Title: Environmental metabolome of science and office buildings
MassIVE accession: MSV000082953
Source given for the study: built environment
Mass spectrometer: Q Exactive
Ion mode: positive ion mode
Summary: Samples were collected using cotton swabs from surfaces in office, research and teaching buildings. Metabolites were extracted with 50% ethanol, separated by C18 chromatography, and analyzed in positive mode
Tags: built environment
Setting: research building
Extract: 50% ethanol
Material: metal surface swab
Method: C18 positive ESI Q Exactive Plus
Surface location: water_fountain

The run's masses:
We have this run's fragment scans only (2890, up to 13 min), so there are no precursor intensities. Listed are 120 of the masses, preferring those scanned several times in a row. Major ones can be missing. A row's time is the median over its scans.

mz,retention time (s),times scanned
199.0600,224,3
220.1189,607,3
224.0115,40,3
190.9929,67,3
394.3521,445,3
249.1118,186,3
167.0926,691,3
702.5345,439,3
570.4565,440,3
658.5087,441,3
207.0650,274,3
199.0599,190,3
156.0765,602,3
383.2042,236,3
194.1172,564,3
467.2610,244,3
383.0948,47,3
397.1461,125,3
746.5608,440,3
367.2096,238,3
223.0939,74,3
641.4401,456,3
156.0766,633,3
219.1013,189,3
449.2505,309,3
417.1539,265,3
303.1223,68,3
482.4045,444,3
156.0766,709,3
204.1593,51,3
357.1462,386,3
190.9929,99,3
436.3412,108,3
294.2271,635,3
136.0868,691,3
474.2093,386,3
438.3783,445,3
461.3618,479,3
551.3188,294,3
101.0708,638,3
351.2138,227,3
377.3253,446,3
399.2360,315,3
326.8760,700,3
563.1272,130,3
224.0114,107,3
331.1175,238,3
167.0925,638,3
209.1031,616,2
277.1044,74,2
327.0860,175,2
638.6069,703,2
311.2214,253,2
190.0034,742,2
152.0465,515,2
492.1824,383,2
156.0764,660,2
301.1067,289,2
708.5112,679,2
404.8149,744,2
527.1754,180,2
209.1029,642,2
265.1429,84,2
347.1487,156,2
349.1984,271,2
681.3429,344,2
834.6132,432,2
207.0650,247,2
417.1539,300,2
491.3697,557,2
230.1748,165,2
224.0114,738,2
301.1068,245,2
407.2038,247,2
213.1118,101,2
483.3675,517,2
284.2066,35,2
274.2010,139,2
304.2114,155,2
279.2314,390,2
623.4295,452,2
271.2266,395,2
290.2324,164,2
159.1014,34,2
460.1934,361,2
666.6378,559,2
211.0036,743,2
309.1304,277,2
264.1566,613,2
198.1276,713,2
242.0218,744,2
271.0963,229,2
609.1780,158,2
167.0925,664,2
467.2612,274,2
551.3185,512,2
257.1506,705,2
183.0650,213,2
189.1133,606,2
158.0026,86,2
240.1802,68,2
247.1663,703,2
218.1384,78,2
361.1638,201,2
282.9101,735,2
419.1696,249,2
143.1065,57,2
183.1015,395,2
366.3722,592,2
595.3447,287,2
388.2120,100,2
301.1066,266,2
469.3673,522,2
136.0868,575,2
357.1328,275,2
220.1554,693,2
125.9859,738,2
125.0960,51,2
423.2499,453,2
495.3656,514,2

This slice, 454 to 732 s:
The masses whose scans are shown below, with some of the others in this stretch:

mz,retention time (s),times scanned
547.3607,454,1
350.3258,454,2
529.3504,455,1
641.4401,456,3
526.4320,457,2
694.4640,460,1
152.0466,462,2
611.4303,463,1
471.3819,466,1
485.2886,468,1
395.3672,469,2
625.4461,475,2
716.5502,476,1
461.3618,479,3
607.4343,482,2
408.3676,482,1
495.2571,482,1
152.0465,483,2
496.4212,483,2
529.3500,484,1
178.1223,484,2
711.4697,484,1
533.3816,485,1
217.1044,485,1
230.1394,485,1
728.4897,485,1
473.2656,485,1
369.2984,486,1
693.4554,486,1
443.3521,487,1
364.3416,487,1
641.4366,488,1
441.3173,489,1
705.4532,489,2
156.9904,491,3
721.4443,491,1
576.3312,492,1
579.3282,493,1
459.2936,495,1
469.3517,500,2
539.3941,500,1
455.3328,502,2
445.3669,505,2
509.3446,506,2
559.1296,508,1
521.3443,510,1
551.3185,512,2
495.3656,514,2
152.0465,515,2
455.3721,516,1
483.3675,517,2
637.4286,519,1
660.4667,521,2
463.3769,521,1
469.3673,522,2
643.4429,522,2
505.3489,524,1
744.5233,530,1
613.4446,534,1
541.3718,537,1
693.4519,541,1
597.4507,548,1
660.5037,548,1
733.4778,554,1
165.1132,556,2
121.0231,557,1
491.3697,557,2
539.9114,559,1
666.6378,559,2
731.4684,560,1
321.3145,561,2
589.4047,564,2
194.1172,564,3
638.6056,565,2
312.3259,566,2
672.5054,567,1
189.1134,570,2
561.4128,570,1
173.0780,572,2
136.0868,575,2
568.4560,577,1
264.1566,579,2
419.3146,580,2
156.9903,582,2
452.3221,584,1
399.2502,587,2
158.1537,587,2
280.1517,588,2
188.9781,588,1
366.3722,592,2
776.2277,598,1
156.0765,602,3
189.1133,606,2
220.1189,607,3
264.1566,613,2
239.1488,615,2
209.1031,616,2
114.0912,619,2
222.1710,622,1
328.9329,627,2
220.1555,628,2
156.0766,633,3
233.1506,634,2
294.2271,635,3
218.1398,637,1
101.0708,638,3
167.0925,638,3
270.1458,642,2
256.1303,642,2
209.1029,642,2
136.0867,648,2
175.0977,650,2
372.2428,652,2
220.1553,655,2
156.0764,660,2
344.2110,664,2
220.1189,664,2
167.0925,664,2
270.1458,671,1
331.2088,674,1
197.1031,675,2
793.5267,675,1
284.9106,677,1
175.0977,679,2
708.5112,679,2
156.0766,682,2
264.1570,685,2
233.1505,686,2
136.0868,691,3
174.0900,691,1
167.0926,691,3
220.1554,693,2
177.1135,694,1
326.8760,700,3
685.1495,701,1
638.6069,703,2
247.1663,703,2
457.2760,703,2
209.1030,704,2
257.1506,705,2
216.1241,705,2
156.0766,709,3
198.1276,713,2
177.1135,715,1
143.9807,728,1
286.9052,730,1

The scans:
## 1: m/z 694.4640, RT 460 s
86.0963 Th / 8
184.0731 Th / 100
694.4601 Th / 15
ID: Ion formula C35H69NO10P+; adduct and structure open.
Fragment ions:
  694.4601 = precursor
  184.0731 = C5H15NO4P+
  86.0963 = C5H12N+

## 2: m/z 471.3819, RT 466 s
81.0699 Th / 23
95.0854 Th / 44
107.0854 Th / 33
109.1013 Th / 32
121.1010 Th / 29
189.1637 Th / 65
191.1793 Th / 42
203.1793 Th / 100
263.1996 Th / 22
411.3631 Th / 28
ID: Ion formula C31H51O3+; adduct and structure open. Likely class: Prenol lipids.
Fragment ions:
  263.1996 = C17H27O2+
  203.1793 = C15H23+
  191.1793 = C14H23+
  189.1637 = C14H21+
  121.1010 = C9H13+
  109.1013 = C8H13+
  107.0854 = C8H11+
  95.0854 = C7H11+
  81.0699 = C6H9+

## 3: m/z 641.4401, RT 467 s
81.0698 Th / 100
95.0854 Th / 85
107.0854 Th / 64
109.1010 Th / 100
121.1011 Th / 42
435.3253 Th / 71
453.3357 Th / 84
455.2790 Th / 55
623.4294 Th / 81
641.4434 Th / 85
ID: Tentative composition C39H61O7+.
Fragment ions:
  641.4434 = precursor
  623.4294 = C39H59O6+ (H2O lost)
  455.2790 = C28H39O5+
  453.3357 = C30H45O3+
  435.3253 = C30H43O2+
  121.1011 = C9H13+
  109.1010 = C8H13+
  107.0854 = C8H11+
  95.0854 = C7H11+
  81.0698 = C6H9+

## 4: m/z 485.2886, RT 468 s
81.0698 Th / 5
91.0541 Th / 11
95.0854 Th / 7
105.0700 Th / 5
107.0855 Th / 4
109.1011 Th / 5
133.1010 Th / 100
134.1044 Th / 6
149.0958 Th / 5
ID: Likely CCCc1ccc(C2OC(C(O)CO)C3OC(c4ccc(CCC)cc4)OC(CCC)C3O2)cc1 (C29H40O6, [M+H]+). Likely class: Benzene and substituted derivatives.
Fragment ions:
  149.0958 = C10H13O+
  133.1010 = C10H13+
  109.1011 = C8H13+
  107.0855 = C8H11+
  105.0700 = C8H9+
  95.0854 = C7H11+
  91.0541 = C7H7+ benzyl/tropylium
  81.0698 = C6H9+
Structure candidates for C29H40O6 [M+H]+, most likely first:
  CCCc1ccc(C2OC(C(O)CO)C3OC(c4ccc(CCC)cc4)OC(CCC)C3O2)cc1, p=71%
  other, p=29%

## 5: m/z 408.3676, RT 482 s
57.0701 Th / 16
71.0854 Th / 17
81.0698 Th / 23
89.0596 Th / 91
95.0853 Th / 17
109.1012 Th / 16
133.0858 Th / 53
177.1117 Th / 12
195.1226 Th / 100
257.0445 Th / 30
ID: Likely formula C22H46O5 ([M+NH4]+, ion C22H50NO5+). Likely class: Organooxygen compounds.
Fragment ions:
  195.1226 = C8H19O5+
  109.1012 = C8H13+
  95.0853 = C7H11+
  81.0698 = C6H9+
  71.0854 = C5H11+
  57.0701 = C4H9+
Structure candidates for C22H46O5 [M+NH4]+, most likely first:
  2-[2-[2-(2-tetradecoxyethoxy)ethoxy]ethoxy]ethanol, CCCCCCCCCCCCCCOCCOCCOCCOCCO, p=23%
  CCCCCCCCCCCCC(C)OCCOCCOCCOCCO (in silico), p=3%
  other, p=74%

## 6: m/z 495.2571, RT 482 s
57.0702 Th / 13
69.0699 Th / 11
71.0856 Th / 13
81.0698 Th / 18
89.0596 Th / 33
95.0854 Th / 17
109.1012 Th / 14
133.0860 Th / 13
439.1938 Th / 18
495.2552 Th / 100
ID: Losses from the precursor: C4H8 to 439.1938. Fragments with one fitting formula: 133.0860 C6H13O3+, 109.1012 C8H13+, 95.0854 C7H11+, 89.0596 C4H9O2+, 81.0698 C6H9+, 71.0856 C5H11+, 69.0699 C5H9+, 57.0702 C4H9+.

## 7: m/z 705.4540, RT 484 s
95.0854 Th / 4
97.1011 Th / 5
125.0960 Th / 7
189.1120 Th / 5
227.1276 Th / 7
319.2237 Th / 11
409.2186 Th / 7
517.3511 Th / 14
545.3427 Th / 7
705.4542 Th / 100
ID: Tentative composition C38H66NaO10+.
Fragment ions:
  705.4542 = precursor
  545.3427 = C30H50NaO7+
  517.3511 = C31H49O6+
  409.2186 = C20H34NaO7+
  319.2237 = C18H32NaO3+
  227.1276 = C12H19O4+
  189.1120 = C9H17O4+
  125.0960 = C8H13O+
  97.1011 = C7H13+
  95.0854 = C7H11+

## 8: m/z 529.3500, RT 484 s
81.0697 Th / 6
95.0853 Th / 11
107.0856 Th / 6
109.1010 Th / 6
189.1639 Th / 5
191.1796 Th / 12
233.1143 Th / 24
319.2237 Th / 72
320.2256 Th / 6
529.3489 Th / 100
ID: Likely formula C30H50O6 ([M+Na]+, ion C30H50NaO6+).
Fragment ions:
  529.3489 = precursor
  319.2237 = C18H32NaO3+
  233.1143 = C12H18NaO3+
  191.1796 = C14H23+
  189.1639 = C14H21+
  109.1010 = C8H13+
  107.0856 = C8H11+
  95.0853 = C7H11+
  81.0697 = C6H9+

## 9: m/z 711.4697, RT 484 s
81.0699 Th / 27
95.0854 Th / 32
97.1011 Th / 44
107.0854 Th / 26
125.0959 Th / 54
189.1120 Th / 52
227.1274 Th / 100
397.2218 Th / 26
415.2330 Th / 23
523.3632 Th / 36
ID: Tentative composition C39H67O11+.
Fragment ions:
  523.3632 = C30H51O7+
  415.2330 = C21H35O8+
  397.2218 = C21H33O7+
  227.1274 = C12H19O4+
  189.1120 = C9H17O4+
  125.0959 = C8H13O+
  107.0854 = C8H11+
  97.1011 = C7H13+
  95.0854 = C7H11+
  81.0699 = C6H9+

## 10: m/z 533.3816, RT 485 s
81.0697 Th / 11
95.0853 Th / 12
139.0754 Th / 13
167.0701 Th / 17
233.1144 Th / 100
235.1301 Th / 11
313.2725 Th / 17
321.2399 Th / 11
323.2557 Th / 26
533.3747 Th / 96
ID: Fragments with one fitting formula: 167.0701 C9H11O3+, 139.0754 C8H11O2+, 95.0853 C7H11+, 81.0697 C6H9+.

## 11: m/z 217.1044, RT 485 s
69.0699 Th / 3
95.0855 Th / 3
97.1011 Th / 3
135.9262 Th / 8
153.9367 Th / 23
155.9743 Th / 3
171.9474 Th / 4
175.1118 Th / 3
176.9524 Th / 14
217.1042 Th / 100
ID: Tentative composition C8H18NaO5+. A better scan would help confirm this.

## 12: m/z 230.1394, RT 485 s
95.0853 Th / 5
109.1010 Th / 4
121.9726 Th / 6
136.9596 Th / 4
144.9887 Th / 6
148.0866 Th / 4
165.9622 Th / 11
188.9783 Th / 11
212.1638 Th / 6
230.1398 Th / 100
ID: Tentative composition C12H16N5+. This spectrum alone may not be enough to confirm it.

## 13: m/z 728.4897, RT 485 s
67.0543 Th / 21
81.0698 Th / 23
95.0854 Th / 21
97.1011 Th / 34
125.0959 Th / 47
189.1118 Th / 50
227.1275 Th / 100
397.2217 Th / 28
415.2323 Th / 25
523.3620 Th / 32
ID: Tentative composition C39H70NO11+.
Fragment ions:
  523.3620 = C30H51O7+
  415.2323 = C21H35O8+
  397.2217 = C21H33O7+
  227.1275 = C12H19O4+
  189.1118 = C9H17O4+
  125.0959 = C8H13O+
  97.1011 = C7H13+
  95.0854 = C7H11+
  81.0698 = C6H9+
  67.0543 = C5H7+

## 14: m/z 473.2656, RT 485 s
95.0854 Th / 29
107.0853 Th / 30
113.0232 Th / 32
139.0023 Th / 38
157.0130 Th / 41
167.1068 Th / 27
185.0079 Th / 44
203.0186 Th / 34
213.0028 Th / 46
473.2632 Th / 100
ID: Formula candidates: C24H42O7P+ 0.44. Fragments with one fitting formula: 167.1068 C10H15O2+, 157.0130 C6H5O5+, 113.0232 C5H5O3+, 107.0853 C8H11+, 95.0854 C7H11+.

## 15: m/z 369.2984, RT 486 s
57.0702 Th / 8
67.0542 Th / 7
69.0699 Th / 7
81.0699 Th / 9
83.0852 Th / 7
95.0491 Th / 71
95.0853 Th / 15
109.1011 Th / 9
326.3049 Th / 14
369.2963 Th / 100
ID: Formula candidates: C22H41O4+ 0.33. Fragments with one fitting formula: 109.1011 C8H13+, 95.0853 C7H11+, 95.0491 C6H7O+, 83.0852 C6H11+, 81.0699 C6H9+, 69.0699 C5H9+, 67.0542 C5H7+, 57.0702 C4H9+.

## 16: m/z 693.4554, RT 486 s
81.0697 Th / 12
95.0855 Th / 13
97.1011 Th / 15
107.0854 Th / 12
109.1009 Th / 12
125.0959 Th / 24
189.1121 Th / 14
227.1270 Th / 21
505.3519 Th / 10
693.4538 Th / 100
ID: Formula candidates: C39H65O10+ 0.87. The first would be C39H64O10 as [M+H]+. Assuming C39H65O10+: assigned ions: 505.3519 C30H49O6+, 227.1270 C12H19O4+, 189.1121 C9H17O4+, 125.0959 C8H13O+, 109.1009 C8H13+, 107.0854 C8H11+, 97.1011 C7H13+, 95.0855 C7H11+, 81.0697 C6H9+.

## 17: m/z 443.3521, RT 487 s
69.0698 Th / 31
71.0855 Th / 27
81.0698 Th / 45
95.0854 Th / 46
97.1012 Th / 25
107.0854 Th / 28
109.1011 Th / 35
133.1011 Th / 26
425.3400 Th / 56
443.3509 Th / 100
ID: Ion formula C29H47O3+; adduct and structure open.
Fragment ions:
  443.3509 = precursor
  425.3400 = C29H45O2+ (H2O lost)
  133.1011 = C10H13+
  109.1011 = C8H13+
  107.0854 = C8H11+
  97.1012 = C7H13+
  95.0854 = C7H11+
  81.0698 = C6H9+
  71.0855 = C5H11+
  69.0698 = C5H9+

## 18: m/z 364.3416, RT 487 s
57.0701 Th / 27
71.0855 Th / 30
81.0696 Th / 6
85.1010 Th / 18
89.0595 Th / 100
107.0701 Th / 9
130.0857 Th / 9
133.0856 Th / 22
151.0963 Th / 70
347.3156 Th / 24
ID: [M+NH4]+ of C20H42O4; a weak lead is 2-[2-(2-tetradecoxyethoxy)ethoxy]ethanol, CCCCCCCCCCCCCCOCCOCCOCCO or something close to it. Likely class: Organooxygen compounds.
Fragment ions:
  347.3156 = C20H43O4+ (NH3 lost)
  151.0963 = C6H15O4+
  107.0701 = C4H11O3+
  85.1010 = C6H13+
  81.0696 = C6H9+
  71.0855 = C5H11+
  57.0701 = C4H9+

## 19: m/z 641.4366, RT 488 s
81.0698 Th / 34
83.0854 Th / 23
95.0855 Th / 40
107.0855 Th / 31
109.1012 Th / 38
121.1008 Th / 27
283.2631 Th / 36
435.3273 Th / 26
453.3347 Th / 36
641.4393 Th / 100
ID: Fragments with one fitting formula: 121.1008 C9H13+, 109.1012 C8H13+, 107.0855 C8H11+, 95.0855 C7H11+, 83.0854 C6H11+, 81.0698 C6H9+.

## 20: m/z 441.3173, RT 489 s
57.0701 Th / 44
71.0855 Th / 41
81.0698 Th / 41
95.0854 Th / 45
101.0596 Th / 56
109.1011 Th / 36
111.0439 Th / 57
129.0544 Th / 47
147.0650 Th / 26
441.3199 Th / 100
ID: Fragments with one fitting formula: 147.0650 C6H11O4+, 129.0544 C6H9O3+, 111.0439 C6H7O2+, 109.1011 C8H13+, 101.0596 C5H9O2+, 95.0854 C7H11+, 81.0698 C6H9+, 71.0855 C5H11+, 57.0701 C4H9+.

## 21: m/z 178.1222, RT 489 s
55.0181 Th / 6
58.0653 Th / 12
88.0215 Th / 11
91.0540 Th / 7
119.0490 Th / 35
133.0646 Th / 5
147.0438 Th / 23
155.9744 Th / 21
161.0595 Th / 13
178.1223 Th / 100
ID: Ion formula C11H16NO+; adduct and structure open.

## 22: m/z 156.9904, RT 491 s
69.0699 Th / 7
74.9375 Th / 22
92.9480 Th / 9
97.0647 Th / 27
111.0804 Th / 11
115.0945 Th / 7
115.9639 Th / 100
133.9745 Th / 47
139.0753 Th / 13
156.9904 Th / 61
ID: Likely inorganic or metal-containing ion. A better scan would help confirm this.

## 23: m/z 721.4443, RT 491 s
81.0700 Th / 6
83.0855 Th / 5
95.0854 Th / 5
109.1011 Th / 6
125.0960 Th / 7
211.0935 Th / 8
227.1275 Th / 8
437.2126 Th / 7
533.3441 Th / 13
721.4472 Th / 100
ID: Fragments with one fitting formula: 125.0960 C8H13O+, 109.1011 C8H13+, 95.0854 C7H11+, 83.0855 C6H11+, 81.0700 C6H9+.

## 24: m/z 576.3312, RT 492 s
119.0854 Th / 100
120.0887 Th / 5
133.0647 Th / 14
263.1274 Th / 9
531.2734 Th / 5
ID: Formula candidates: C35H46NO6+ 0.65. Assuming C35H46NO6+: assigned product ions: 531.2734 C33H39O6+, 263.1274 C15H19O4+, 133.0647 C9H9O+, 119.0854 C9H11+.

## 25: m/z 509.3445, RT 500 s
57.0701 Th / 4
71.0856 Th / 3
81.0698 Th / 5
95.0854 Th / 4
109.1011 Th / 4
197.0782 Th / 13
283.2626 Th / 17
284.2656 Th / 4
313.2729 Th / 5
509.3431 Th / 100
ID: Likely formula C27H50O7 ([M+Na]+, ion C27H50NaO7+).
Fragment ions:
  509.3431 = precursor
  313.2729 = C19H37O3+
  283.2626 = C18H35O2+
  197.0782 = C8H14NaO4+
  109.1011 = C8H13+
  95.0854 = C7H11+
  81.0698 = C6H9+
  71.0856 = C5H11+
  57.0701 = C4H9+

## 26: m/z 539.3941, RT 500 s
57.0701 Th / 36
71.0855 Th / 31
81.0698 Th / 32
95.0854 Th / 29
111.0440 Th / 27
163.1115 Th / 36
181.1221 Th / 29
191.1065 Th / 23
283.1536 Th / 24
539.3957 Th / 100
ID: Ion formula C31H55O7+; adduct and structure open.
Fragment ions:
  539.3957 = precursor
  283.1536 = C15H23O5+
  191.1065 = C12H15O2+
  181.1221 = C11H17O2+
  163.1115 = C11H15O+
  111.0440 = C6H7O2+
  95.0854 = C7H11+
  81.0698 = C6H9+
  71.0855 = C5H11+
  57.0701 = C4H9+

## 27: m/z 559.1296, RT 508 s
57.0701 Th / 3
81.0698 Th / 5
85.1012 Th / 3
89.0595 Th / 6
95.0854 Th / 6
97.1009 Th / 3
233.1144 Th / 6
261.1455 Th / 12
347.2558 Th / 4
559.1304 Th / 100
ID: Fragments with one fitting formula: 97.1009 C7H13+, 95.0854 C7H11+, 89.0595 C4H9O2+, 85.1012 C6H13+, 81.0698 C6H9+, 57.0701 C4H9+.

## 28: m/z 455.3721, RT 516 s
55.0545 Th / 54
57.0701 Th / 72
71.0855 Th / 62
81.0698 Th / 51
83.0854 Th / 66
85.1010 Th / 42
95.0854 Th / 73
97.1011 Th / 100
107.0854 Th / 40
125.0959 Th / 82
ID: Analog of MG 24:1; mass difference +13.9793, +O -H2. That gives C27H50O5 ([M+H]+). Suggests CH2 oxidized to a carbonyl. Treat the relationship as a lead only.
Fragment ions:
  125.0959 = C8H13O+
  107.0854 = C8H11+
  97.1011 = C7H13+
  95.0854 = C7H11+
  85.1010 = C6H13+
  83.0854 = C6H11+
  81.0698 = C6H9+
  71.0855 = C5H11+
  57.0701 = C4H9+
  55.0545 = C4H7+

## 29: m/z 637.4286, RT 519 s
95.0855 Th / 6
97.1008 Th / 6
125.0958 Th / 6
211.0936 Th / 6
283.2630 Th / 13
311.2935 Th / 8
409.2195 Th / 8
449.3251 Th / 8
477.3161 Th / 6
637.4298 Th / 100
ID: Likely formula C34H62O9 ([M+Na]+, ion C34H62NaO9+). Likely class: Fatty Acyls.
Fragment ions:
  637.4298 = precursor
  449.3251 = C27H45O5+
  409.2195 = C20H34NaO7+
  311.2935 = C20H39O2+
  283.2630 = C18H35O2+
  211.0936 = C9H16NaO4+
  125.0958 = C8H13O+
  97.1008 = C7H13+
  95.0855 = C7H11+

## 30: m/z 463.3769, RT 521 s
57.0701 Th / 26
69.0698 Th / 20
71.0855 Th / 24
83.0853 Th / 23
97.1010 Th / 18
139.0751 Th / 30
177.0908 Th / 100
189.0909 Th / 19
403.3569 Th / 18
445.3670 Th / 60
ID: Ion formula C29H51O4+; adduct and structure open.
Fragment ions:
  445.3670 = C29H49O3+ (H2O lost)
  403.3569 = C27H47O2+ (C2H4O2 lost)
  189.0909 = C12H13O2+
  177.0908 = C11H13O2+
  139.0751 = C8H11O2+
  97.1010 = C7H13+
  83.0853 = C6H11+
  71.0855 = C5H11+
  69.0698 = C5H9+
  57.0701 = C4H9+

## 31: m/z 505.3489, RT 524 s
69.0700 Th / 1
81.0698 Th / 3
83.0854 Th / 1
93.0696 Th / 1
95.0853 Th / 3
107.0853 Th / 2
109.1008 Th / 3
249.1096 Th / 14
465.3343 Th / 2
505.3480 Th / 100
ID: Likely formula C28H50O6 ([M+Na]+, ion C28H50NaO6+).
Fragment ions:
  505.3480 = precursor
  249.1096 = C12H18NaO4+
  109.1008 = C8H13+
  107.0853 = C8H11+
  95.0853 = C7H11+
  93.0696 = C7H9+
  83.0854 = C6H11+
  81.0698 = C6H9+
  69.0700 = C5H9+

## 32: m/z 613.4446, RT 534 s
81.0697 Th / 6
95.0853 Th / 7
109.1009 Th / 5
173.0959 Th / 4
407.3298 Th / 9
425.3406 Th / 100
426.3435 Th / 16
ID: Formula only (level 4): ion C38H61O6+; adduct uncertain.
Fragment ions:
  425.3406 = C29H45O2+
  407.3298 = C29H43O+
  173.0959 = C12H13O+
  109.1009 = C8H13+
  95.0853 = C7H11+
  81.0697 = C6H9+

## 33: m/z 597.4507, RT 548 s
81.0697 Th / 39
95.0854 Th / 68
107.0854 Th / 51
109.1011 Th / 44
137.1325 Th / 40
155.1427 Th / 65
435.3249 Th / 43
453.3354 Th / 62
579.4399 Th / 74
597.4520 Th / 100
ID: Ion formula C38H61O5+; adduct and structure open. Likely class: Prenol lipids.
Fragment ions:
  597.4520 = precursor
  579.4399 = C38H59O4+ (H2O lost)
  453.3354 = C30H45O3+
  435.3249 = C30H43O2+
  155.1427 = C10H19O+
  137.1325 = C10H17+
  109.1011 = C8H13+
  107.0854 = C8H11+
  95.0854 = C7H11+
  81.0697 = C6H9+

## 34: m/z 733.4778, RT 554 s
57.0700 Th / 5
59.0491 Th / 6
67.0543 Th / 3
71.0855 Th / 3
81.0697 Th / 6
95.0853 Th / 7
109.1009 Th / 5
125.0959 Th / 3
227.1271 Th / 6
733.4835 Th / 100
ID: Formula candidates: C44H65N2O7+ 0.20. Fragments with one fitting formula: 125.0959 C8H13O+, 109.1009 C8H13+, 95.0853 C7H11+, 81.0697 C6H9+, 71.0855 C5H11+, 67.0543 C5H7+, 59.0491 C3H7O+, 57.0700 C4H9+.

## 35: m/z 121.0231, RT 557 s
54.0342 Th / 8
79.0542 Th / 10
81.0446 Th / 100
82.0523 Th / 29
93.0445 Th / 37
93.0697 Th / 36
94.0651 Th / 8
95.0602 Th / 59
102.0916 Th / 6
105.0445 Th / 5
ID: Fragments with one fitting formula: 54.0342 C3H4N+.

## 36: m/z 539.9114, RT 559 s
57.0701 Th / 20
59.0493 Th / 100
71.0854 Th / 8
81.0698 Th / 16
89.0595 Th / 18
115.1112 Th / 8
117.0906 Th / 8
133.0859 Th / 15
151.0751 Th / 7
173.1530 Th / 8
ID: Fragments with one fitting formula: 173.1530 C10H21O2+, 133.0859 C6H13O3+, 117.0906 C6H13O2+, 115.1112 C7H15O+, 89.0595 C4H9O2+, 81.0698 C6H9+, 71.0854 C5H11+, 59.0493 C3H7O+, 57.0701 C4H9+.

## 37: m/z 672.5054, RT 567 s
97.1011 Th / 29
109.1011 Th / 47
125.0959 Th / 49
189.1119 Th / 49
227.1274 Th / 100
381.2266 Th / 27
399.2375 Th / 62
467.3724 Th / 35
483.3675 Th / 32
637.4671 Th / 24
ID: Tentative composition C37H70NO9+.
Fragment ions:
  637.4671 = C37H65O8+ (H2O + NH3 lost)
  483.3675 = C28H51O6+
  467.3724 = C28H51O5+
  399.2375 = C21H35O7+
  227.1274 = C12H19O4+
  189.1119 = C9H17O4+
  125.0959 = C8H13O+
  109.1011 = C8H13+
  97.1011 = C7H13+

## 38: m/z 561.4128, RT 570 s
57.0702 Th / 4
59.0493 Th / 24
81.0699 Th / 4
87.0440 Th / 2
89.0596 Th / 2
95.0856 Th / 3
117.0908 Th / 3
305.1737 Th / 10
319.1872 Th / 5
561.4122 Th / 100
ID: Tentative composition C32H58NaO6+. Another ion of the same compound would help confirm this.
Fragment ions:
  561.4122 = precursor
  319.1872 = C17H28NaO4+
  305.1737 = C18H25O4+
  117.0908 = C6H13O2+
  95.0856 = C7H11+
  87.0440 = C4H7O2+
  81.0699 = C6H9+
  59.0493 = C3H7O+
  57.0702 = C4H9+

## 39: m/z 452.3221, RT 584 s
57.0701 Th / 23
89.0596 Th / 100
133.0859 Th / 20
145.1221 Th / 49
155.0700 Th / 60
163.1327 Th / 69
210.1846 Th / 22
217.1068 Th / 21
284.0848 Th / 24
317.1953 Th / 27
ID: Ion formula C22H46NO8+; adduct and structure open.
Fragment ions:
  217.1068 = C10H17O5+
  210.1846 = C13H24NO+
  163.1327 = C8H19O3+
  155.0700 = C8H11O3+
  145.1221 = C8H17O2+
  133.0859 = C6H13O3+
  89.0596 = C4H9O2+
  57.0701 = C4H9+

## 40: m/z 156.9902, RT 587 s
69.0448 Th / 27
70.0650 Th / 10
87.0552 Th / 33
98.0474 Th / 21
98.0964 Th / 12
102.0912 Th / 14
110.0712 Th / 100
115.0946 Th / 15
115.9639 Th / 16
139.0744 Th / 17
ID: No annotation.

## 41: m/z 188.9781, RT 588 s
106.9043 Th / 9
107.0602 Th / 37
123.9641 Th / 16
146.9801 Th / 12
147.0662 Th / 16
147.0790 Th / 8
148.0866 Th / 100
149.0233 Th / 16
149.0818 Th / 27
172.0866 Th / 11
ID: No annotation.

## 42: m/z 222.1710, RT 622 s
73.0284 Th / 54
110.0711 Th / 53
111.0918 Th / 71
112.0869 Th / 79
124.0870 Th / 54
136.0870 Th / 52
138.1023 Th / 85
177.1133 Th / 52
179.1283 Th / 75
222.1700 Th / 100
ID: Likely formula C11H19N5 ([M+H]+, ion C11H20N5+).
Fragment ions:
  222.1700 = precursor
  179.1283 = C9H15N4+ (C2H5N lost)
  138.1023 = C7H12N3+ (C4H8N2 lost)
  136.0870 = C7H10N3+ (C4H10N2 lost)
  124.0870 = C6H10N3+ (C5H10N2 lost)
  112.0869 = C5H10N3+
  111.0918 = C6H11N2+
  110.0711 = C5H8N3+

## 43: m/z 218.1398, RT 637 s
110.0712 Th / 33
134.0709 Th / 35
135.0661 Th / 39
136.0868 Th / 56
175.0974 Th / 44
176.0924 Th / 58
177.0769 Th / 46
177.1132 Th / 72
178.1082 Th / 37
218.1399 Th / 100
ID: Tentative composition C11H16N5+.
Fragment ions:
  218.1399 = precursor
  178.1082 = C8H12N5+ (C3H4 lost)
  176.0924 = C8H10N5+ (C3H6 lost)
  175.0974 = C9H11N4+ (C2H5N lost)
  136.0868 = C7H10N3+ (C4H6N2 lost)
  135.0661 = C6H7N4+ (C5H9N lost)
  134.0709 = C7H8N3+ (C4H8N2 lost)
  110.0712 = C5H8N3+

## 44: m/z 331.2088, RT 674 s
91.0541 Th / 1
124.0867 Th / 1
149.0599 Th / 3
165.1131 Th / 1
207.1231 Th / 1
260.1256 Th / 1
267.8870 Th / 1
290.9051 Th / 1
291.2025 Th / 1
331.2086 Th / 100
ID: Fragments with one fitting formula: 165.1131 C8H13N4+, 124.0867 C6H10N3+, 91.0541 C7H7+.

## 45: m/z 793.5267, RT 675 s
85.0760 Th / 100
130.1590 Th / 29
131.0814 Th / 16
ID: Fragments with one fitting formula: 131.0814 C5H11N2O2+, 130.1590 C8H20N+, 85.0760 C4H9N2+.

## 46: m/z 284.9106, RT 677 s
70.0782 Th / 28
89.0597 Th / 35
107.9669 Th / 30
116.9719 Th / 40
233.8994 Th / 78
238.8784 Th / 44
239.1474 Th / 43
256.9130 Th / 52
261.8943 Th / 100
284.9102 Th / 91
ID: Likely inorganic or metal-containing ion.

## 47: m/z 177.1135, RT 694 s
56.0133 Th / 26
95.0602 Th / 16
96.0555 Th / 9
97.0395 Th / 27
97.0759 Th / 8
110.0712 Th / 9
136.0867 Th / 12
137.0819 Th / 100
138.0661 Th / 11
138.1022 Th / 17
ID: Ion formula C9H13N4+; adduct and structure open. Another ion of the same compound would help confirm this.
Fragment ions:
  138.1022 = C7H12N3+ (C2HN lost)
  137.0819 = C6H9N4+ (C3H4 lost)
  136.0867 = C7H10N3+ (C2H3N lost)
  110.0712 = C5H8N3+ (C4H5N lost)
  97.0759 = C5H9N2+ (C4H4N2 lost)
  96.0555 = C4H6N3+ (C5H7N lost)
  95.0602 = C5H7N2+ (C4H6N2 lost)

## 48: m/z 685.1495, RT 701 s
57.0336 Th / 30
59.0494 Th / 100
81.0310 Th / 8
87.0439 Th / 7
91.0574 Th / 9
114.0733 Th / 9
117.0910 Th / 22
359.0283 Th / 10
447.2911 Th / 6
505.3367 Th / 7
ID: Fragments with one fitting formula: 117.0910 C6H13O2+, 87.0439 C4H7O2+, 59.0494 C3H7O+, 57.0336 C3H5O+.

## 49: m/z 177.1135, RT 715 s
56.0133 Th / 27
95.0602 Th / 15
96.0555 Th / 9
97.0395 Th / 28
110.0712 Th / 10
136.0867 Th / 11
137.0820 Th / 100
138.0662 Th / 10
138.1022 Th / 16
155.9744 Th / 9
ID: Tentative composition C9H13N4+. A better scan would help confirm this.
Fragment ions:
  138.1022 = C7H12N3+ (C2HN lost)
  137.0820 = C6H9N4+ (C3H4 lost)
  136.0867 = C7H10N3+ (C2H3N lost)
  110.0712 = C5H8N3+ (C4H5N lost)
  96.0555 = C4H6N3+ (C5H7N lost)
  95.0602 = C5H7N2+ (C4H6N2 lost)

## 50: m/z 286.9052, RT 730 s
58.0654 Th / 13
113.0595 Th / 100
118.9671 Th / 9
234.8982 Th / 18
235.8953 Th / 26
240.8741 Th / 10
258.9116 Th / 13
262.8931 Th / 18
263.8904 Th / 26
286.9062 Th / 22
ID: Likely inorganic or metal-containing ion.

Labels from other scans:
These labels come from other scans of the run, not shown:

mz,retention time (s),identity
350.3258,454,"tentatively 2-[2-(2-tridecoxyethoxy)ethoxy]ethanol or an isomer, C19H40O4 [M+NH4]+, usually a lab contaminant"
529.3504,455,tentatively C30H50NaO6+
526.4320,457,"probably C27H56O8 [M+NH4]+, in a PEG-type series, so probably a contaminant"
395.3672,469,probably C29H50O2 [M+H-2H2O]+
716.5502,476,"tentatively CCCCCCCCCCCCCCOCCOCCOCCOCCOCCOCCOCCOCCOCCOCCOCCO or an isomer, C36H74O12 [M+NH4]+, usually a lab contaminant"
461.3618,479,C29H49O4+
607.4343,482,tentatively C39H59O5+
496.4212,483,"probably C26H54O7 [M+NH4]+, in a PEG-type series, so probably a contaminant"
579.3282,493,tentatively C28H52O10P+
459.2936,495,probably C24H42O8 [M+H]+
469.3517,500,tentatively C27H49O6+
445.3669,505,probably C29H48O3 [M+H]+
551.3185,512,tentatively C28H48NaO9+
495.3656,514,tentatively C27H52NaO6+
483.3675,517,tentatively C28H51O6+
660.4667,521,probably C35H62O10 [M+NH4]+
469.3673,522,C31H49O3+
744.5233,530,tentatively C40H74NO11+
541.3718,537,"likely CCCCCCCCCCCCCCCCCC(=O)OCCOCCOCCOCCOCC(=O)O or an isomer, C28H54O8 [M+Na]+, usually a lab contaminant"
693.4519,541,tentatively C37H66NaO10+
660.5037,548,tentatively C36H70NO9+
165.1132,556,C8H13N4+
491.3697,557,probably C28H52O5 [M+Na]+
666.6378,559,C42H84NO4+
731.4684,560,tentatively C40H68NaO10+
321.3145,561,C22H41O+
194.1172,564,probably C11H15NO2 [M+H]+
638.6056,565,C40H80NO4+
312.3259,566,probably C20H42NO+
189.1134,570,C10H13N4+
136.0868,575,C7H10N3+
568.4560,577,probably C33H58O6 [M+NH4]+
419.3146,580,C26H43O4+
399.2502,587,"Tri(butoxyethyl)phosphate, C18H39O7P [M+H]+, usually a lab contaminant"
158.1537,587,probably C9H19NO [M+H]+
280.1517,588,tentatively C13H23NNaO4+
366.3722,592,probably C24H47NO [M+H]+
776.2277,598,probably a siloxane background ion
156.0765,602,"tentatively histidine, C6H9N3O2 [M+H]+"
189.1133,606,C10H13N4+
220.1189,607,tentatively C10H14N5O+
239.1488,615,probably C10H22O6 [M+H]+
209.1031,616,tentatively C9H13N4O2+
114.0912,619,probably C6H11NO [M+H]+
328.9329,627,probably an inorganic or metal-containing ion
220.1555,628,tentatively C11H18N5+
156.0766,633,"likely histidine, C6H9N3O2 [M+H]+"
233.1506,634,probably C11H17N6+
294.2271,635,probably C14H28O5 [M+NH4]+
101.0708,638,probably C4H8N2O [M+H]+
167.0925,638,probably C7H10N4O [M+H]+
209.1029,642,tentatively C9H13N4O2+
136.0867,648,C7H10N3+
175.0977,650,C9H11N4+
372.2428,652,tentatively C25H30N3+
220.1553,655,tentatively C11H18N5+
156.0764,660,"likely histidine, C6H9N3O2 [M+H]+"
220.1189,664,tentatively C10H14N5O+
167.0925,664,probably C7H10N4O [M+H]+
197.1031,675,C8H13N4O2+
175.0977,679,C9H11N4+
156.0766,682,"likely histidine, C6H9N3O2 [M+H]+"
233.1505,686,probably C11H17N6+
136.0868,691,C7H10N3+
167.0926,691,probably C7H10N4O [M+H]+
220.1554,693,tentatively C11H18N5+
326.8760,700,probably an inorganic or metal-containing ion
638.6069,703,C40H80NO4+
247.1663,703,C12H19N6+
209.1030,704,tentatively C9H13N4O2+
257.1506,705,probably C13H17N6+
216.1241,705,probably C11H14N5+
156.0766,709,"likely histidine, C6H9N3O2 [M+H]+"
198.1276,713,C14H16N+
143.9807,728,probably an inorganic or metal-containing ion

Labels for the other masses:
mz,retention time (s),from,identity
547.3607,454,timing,"probably [M+K]+ of the molecule that gives 526.4320 (C27H56O8), in a PEG-type series, so probably a contaminant"
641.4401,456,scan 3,tentatively C39H61O7+
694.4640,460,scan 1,C35H69NO10P+
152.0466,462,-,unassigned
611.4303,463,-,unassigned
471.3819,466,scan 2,C31H51O3+
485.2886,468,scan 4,"likely CCCc1ccc(C2OC(C(O)CO)C3OC(c4ccc(CCC)cc4)OC(CCC)C3O2)cc1, C29H40O6 [M+H]+"
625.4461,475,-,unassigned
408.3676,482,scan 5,"probably C22H46O5 [M+NH4]+, in a PEG-type series, so probably a contaminant"
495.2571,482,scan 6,unassigned
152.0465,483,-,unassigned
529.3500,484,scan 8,probably C30H50O6 [M+Na]+
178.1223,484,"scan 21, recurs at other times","probably C11H16NO+ (perhaps background, or a peak's tail)"
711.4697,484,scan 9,tentatively C39H67O11+
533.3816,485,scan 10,unassigned
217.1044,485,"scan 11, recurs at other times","tentatively C8H18NaO5+ (perhaps background, or a peak's tail)"
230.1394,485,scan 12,tentatively C12H16N5+
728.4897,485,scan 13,tentatively C39H70NO11+
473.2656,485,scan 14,unassigned
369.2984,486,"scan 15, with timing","probably [M+Na]+ of the molecule that gives 364.3416 (tentatively 2-[2-(2-tetradecoxyethoxy)ethoxy]ethanol or an isomer), usually a lab contaminant"
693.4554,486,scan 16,unassigned
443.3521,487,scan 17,C29H47O3+
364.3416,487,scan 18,"tentatively 2-[2-(2-tetradecoxyethoxy)ethoxy]ethanol or an isomer, C20H42O4 [M+NH4]+, usually a lab contaminant"
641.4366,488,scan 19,unassigned
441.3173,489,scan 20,unassigned
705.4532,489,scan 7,tentatively C38H66NaO10+
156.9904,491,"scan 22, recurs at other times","probably an inorganic or metal-containing ion (perhaps background, or a peak's tail)"
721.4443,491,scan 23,unassigned
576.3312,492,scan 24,unassigned
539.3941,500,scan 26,C31H55O7+
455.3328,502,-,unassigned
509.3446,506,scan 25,probably C27H50O7 [M+Na]+
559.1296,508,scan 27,unassigned
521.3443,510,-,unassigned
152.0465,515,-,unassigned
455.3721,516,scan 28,probably C27H50O5 [M+H]+
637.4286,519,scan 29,probably C34H62O9 [M+Na]+
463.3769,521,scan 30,C29H51O4+
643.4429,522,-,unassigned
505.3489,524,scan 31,probably C28H50O6 [M+Na]+
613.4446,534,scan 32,C38H61O6+
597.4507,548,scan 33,C38H61O5+
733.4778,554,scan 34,unassigned
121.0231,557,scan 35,unassigned
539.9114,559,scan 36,unassigned
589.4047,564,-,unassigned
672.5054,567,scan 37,tentatively C37H70NO9+
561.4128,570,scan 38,tentatively C32H58NaO6+
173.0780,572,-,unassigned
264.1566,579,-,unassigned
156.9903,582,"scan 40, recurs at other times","unassigned (perhaps background, or a peak's tail)"
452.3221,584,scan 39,C22H46NO8+
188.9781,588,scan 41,unassigned
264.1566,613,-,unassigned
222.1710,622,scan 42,probably C11H19N5 [M+H]+
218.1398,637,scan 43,tentatively C11H16N5+
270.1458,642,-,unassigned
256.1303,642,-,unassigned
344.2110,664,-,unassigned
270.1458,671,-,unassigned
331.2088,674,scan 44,unassigned
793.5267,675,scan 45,unassigned
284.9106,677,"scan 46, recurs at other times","probably an inorganic or metal-containing ion (perhaps background, or a peak's tail)"
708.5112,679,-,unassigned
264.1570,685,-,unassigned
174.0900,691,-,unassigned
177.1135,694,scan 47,probably C9H13N4+
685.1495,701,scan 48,unassigned
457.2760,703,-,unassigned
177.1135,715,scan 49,tentatively C9H13N4+
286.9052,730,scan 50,probably an inorganic or metal-containing ion

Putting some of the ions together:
- At 457 s, 2 masses probably come from one molecule, C27H56O8, in a PEG-type series, so probably a contaminant: 526.4320 [M+NH4]+ and 547.3607 [M+K]+.
- At 487 s, 2 masses probably come from one molecule, tentatively 2-[2-(2-tetradecoxyethoxy)ethoxy]ethanol or an isomer (C20H42O4), usually a lab contaminant: 364.3416 [M+NH4]+ and 369.2984 [M+Na]+.